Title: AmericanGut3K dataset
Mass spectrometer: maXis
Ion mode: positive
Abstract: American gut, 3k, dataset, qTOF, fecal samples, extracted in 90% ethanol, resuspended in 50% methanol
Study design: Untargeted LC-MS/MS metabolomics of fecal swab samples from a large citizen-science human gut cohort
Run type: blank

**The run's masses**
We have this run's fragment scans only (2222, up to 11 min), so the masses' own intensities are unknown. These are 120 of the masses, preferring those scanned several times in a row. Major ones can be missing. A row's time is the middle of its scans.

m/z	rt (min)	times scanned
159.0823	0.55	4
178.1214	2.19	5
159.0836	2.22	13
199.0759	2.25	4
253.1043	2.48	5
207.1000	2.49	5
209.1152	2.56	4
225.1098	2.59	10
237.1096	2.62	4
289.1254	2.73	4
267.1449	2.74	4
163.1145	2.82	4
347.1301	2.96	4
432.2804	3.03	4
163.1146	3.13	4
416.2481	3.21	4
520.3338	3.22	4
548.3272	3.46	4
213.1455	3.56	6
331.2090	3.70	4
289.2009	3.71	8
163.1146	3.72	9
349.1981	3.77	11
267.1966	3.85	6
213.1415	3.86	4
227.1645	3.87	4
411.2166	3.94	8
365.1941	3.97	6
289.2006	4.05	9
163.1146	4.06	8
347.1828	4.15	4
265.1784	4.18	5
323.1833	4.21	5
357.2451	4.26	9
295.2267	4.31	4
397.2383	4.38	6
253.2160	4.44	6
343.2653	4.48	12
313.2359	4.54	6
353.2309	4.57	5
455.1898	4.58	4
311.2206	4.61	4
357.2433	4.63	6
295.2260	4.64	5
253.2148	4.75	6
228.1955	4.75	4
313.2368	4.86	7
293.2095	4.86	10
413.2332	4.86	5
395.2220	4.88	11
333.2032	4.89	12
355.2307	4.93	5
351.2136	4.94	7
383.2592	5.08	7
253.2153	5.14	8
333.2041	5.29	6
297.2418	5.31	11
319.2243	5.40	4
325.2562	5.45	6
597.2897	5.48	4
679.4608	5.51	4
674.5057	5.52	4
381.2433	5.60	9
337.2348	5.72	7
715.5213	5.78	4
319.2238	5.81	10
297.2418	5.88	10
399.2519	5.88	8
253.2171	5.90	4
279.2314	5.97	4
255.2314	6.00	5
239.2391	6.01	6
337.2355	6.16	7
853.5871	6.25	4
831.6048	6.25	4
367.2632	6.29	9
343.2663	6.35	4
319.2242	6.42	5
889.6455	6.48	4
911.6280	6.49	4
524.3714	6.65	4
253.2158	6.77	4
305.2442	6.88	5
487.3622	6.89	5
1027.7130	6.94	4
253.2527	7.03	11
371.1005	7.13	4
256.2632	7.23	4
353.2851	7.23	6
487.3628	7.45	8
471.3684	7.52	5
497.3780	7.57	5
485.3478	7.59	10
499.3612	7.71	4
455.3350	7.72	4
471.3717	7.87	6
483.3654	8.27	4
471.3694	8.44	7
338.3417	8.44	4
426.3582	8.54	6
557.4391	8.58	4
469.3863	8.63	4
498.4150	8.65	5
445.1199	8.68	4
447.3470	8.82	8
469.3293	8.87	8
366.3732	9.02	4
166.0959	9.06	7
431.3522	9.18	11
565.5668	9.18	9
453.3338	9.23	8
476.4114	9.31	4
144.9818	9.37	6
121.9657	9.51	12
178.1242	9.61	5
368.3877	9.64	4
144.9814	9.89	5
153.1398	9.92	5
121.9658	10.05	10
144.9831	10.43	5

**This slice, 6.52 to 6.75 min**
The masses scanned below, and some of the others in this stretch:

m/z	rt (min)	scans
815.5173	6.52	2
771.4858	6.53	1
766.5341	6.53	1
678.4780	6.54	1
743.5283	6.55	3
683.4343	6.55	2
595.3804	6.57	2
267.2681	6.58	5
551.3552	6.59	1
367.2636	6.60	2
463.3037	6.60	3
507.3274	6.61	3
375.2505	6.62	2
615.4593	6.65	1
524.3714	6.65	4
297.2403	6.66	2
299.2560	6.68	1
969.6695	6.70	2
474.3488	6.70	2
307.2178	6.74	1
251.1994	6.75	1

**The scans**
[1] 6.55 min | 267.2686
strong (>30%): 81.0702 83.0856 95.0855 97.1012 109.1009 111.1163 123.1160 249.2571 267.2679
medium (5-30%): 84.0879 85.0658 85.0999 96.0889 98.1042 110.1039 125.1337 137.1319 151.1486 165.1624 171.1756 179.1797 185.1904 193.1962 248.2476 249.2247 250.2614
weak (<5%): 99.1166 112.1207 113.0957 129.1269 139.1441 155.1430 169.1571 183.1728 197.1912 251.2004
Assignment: Composition C18H35O+; not identified further. Confidence 1.00.
Peak formulas, by exact mass:
- 81.0702: C6H9+
- 83.0856: C6H11+
- 95.0855: C7H11+
- 97.1012: C7H13+
- 99.1166: C7H15+
- 109.1009: C8H13+
- 111.1163: C8H15+
- 113.0957: C7H13O+
- 123.1160: C9H15+
- 137.1319: C10H17+
- 151.1486: C11H19+
- 165.1624: C12H21+
- 179.1797: C13H23+ (loss of C5H12O)
- 183.1728: C12H23O+ (loss of C6H12)
- 185.1904: C12H25O+ (loss of C6H10)
- 249.2571: C18H33+ (loss of H2O)
- 267.2679: precursor

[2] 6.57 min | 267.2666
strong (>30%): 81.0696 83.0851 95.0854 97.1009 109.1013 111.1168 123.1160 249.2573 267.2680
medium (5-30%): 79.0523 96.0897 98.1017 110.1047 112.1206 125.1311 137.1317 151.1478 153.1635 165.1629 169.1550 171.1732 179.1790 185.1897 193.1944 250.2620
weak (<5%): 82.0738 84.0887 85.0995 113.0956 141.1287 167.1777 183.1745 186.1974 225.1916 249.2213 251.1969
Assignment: Composition C18H35O+; not identified further. Confidence 1.00.
Peak formulas, by exact mass:
- 81.0696: C6H9+
- 83.0851: C6H11+
- 95.0854: C7H11+
- 97.1009: C7H13+
- 109.1013: C8H13+
- 111.1168: C8H15+
- 123.1160: C9H15+
- 137.1317: C10H17+
- 151.1478: C11H19+
- 153.1635: C11H21+
- 165.1629: C12H21+
- 171.1732: C11H23O+ (loss of C7H12)
- 179.1790: C13H23+ (loss of C5H12O)
- 183.1745: C12H23O+ (loss of C6H12)
- 185.1897: C12H25O+ (loss of C6H10)
- 193.1944: C14H25+ (loss of C4H10O)
- 249.2573: C18H33+ (loss of H2O)
- 267.2680: precursor

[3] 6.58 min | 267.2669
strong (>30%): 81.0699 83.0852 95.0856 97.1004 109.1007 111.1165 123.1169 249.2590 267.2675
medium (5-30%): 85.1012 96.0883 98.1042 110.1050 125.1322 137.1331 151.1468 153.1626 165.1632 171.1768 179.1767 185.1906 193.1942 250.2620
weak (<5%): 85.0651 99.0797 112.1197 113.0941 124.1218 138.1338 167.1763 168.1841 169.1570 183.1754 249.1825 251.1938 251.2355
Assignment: Composition C18H35O+; not identified further. Confidence 1.00.
Peak formulas, by exact mass:
- 81.0699: C6H9+
- 83.0852: C6H11+
- 85.0651: C5H9O+
- 85.1012: C6H13+
- 95.0856: C7H11+
- 97.1004: C7H13+
- 99.0797: C6H11O+
- 109.1007: C8H13+
- 111.1165: C8H15+
- 123.1169: C9H15+
- 125.1322: C9H17+
- 137.1331: C10H17+
- 151.1468: C11H19+
- 153.1626: C11H21+
- 165.1632: C12H21+
- 185.1906: C12H25O+ (loss of C6H10)
- 193.1942: C14H25+ (loss of C4H10O)
- 267.2675: precursor

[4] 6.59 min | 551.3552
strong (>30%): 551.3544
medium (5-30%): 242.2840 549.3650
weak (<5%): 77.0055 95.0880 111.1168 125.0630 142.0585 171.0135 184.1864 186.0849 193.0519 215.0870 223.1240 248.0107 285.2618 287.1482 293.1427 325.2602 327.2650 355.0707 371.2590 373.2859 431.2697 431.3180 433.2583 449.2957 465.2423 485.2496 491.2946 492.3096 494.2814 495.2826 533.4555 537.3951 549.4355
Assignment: Tentative composition C31H51O8+. A better scan would help confirm this.

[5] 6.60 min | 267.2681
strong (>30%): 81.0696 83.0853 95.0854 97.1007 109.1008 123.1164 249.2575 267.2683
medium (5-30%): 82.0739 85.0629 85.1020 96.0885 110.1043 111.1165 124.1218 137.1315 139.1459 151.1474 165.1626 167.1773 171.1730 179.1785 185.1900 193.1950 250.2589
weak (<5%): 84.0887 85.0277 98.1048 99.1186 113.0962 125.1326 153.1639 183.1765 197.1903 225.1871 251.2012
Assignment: Composition C18H35O+; not identified further. Confidence 1.00.
Peak formulas, by exact mass:
- 81.0696: C6H9+
- 83.0853: C6H11+
- 85.1020: C6H13+
- 95.0854: C7H11+
- 97.1007: C7H13+
- 109.1008: C8H13+
- 111.1165: C8H15+
- 113.0962: C7H13O+
- 123.1164: C9H15+
- 125.1326: C9H17+
- 137.1315: C10H17+
- 151.1474: C11H19+
- 153.1639: C11H21+
- 165.1626: C12H21+
- 171.1730: C11H23O+ (loss of C7H12)
- 179.1785: C13H23+ (loss of C5H12O)
- 185.1900: C12H25O+ (loss of C6H10)
- 193.1950: C14H25+ (loss of C4H10O)
- 197.1903: C13H25O+ (loss of C5H10)
- 249.2575: C18H33+ (loss of H2O)
- 267.2683: precursor

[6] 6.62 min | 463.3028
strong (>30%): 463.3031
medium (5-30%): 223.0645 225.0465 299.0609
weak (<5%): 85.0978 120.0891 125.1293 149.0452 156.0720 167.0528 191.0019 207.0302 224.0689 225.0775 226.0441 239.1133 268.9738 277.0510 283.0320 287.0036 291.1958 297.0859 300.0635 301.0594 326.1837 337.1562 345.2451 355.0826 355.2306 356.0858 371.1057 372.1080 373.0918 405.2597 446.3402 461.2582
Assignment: Composition C25H44NaO6+; not identified further. This ion alone may not settle the call.

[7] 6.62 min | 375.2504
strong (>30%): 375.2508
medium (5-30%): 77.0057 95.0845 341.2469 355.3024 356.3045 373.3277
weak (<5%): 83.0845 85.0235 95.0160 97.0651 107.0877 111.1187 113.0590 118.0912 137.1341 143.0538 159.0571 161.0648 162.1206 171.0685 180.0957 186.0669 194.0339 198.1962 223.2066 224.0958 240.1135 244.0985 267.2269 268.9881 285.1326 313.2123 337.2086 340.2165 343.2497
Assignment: Tentative composition C21H36NaO4+.

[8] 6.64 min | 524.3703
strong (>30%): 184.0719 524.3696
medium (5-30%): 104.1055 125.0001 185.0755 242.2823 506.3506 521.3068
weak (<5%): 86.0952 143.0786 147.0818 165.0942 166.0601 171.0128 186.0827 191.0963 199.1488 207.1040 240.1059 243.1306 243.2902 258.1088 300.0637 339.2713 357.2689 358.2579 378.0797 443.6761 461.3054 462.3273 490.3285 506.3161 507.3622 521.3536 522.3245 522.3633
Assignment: Fragments are those of a lysophosphatidylcholine. Mass fits LPC 18:0, C26H54NO7P, as [M+H]+.
Peak formulas, by exact mass:
- 125.0001: C2H6O4P+
- 184.0719: C5H15NO4P+
- 242.2823: C16H36N+
- 524.3696: precursor

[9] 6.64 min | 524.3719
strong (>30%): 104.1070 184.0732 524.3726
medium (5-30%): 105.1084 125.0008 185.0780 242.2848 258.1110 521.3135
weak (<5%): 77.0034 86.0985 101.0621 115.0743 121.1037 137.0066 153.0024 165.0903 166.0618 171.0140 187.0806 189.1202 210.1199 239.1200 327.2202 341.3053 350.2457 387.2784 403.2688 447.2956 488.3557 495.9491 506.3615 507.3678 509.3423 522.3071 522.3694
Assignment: lysophosphatidylcholine; LPC 18:0; C26H54NO7P; [M+H]+.
Peak formulas, by exact mass:
- 104.1070: C5H14NO+
- 184.0732: C5H15NO4P+
- 242.2848: C16H36N+
- 341.3053: C21H41O3+
- 506.3615: C26H53NO6P+ (loss of H2O)
- 524.3726: precursor

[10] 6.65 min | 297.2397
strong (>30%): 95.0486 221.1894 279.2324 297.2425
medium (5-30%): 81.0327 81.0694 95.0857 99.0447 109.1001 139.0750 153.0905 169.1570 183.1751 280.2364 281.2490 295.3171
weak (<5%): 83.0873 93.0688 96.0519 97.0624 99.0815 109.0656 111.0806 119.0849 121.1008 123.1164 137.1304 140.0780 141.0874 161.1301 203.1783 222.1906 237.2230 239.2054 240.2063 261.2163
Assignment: Ion C18H33O3+, likely [M+H]+ of C18H32O3; structure open. Confidence 0.85.
Peak formulas, by exact mass:
- 81.0327: C5H5O+
- 81.0694: C6H9+
- 93.0688: C7H9+
- 95.0486: C6H7O+
- 95.0857: C7H11+
- 99.0447: C5H7O2+
- 109.1001: C8H13+
- 139.0750: C8H11O2+
- 153.0905: C9H13O2+
- 183.1751: C12H23O+
- 221.1894: C15H25O+ (loss of C3H8O2)
- 279.2324: C18H31O2+ (loss of H2O)
- 297.2425: precursor

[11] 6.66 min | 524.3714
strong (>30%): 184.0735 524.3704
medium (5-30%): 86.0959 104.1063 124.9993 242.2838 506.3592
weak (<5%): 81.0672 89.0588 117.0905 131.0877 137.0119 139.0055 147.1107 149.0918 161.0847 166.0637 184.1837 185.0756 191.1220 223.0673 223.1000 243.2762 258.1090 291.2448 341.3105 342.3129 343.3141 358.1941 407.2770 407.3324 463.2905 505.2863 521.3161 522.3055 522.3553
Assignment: lysophosphatidylcholine; LPC 18:0; C26H54NO7P; [M+H]+.
Peak formulas, by exact mass:
- 86.0959: C5H12N+
- 104.1063: C5H14NO+
- 124.9993: C2H6O4P+
- 184.0735: C5H15NO4P+
- 242.2838: C16H36N+
- 506.3592: C26H53NO6P+ (loss of H2O)
- 524.3704: precursor

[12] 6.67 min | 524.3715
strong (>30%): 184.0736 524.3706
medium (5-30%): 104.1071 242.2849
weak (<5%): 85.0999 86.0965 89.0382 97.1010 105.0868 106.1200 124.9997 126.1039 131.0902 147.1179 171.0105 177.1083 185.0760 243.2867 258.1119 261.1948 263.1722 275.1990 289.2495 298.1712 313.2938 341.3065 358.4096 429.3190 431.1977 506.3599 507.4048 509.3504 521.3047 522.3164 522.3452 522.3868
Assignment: [M+H]+ of LPC 18:0, C26H54NO7P (rule-based lipid annotation).
Peak formulas, by exact mass:
- 86.0965: C5H12N+
- 104.1071: C5H14NO+
- 184.0736: C5H15NO4P+
- 242.2849: C16H36N+
- 506.3599: C26H53NO6P+ (loss of H2O)
- 524.3706: precursor

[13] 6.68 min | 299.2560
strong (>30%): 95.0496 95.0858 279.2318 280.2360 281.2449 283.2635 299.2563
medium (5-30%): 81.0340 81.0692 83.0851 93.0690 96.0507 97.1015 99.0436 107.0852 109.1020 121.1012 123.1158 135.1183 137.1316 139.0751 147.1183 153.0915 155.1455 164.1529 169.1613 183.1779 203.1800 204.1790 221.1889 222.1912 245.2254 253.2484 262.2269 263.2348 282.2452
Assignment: Composition C18H35O3+; not identified further. A better scan would help confirm this.

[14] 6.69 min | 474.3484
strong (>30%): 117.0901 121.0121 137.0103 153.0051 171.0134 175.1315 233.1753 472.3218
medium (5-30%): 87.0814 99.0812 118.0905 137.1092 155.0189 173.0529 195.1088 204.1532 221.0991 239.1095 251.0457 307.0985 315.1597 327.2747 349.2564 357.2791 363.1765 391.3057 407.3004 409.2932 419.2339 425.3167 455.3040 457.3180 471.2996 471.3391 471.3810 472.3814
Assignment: Small ions: 99.0812 C6H11O+. No confident formula. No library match.

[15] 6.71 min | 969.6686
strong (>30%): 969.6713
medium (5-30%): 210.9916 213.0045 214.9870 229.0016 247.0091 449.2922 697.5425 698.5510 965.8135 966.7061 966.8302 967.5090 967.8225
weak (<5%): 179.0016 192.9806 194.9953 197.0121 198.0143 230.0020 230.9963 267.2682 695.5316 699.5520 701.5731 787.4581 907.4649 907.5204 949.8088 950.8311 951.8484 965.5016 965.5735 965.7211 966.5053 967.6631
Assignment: Tentative composition C48H98NaO17+. This ion alone may not settle the call.

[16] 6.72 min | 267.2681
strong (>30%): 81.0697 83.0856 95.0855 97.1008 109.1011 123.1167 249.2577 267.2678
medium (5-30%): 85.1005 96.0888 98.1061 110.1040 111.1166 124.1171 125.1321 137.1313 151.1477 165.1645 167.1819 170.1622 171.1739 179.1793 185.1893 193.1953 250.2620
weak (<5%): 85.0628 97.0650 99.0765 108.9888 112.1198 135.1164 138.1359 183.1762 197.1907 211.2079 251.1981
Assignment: Composition C18H35O+; not identified further. Confidence 1.00.
Peak formulas, by exact mass:
- 81.0697: C6H9+
- 83.0856: C6H11+
- 85.1005: C6H13+
- 95.0855: C7H11+
- 97.1008: C7H13+
- 109.1011: C8H13+
- 111.1166: C8H15+
- 123.1167: C9H15+
- 125.1321: C9H17+
- 137.1313: C10H17+
- 151.1477: C11H19+
- 165.1645: C12H21+
- 171.1739: C11H23O+ (loss of C7H12)
- 179.1793: C13H23+ (loss of C5H12O)
- 185.1893: C12H25O+ (loss of C6H10)
- 193.1953: C14H25+ (loss of C4H10O)
- 249.2577: C18H33+ (loss of H2O)
- 267.2678: precursor

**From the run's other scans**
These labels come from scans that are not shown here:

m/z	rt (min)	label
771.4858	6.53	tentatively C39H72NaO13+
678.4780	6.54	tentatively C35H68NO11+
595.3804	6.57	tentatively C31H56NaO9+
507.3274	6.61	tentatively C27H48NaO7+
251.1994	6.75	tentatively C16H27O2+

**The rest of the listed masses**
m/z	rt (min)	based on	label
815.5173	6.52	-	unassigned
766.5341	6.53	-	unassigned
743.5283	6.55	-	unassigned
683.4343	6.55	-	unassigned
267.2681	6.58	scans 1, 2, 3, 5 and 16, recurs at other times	C18H35O+ (perhaps background, or a peak's tail)
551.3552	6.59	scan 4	tentatively C31H51O8+
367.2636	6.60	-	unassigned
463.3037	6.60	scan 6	probably C25H44NaO6+
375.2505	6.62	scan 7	tentatively C21H36NaO4+
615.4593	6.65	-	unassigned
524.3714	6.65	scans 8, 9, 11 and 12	LPC 18:0, C26H54NO7P [M+H]+
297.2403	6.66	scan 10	probably C18H32O3 [M+H]+
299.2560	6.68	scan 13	probably C18H35O3+
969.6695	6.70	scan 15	tentatively C48H98NaO17+
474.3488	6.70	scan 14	unassigned
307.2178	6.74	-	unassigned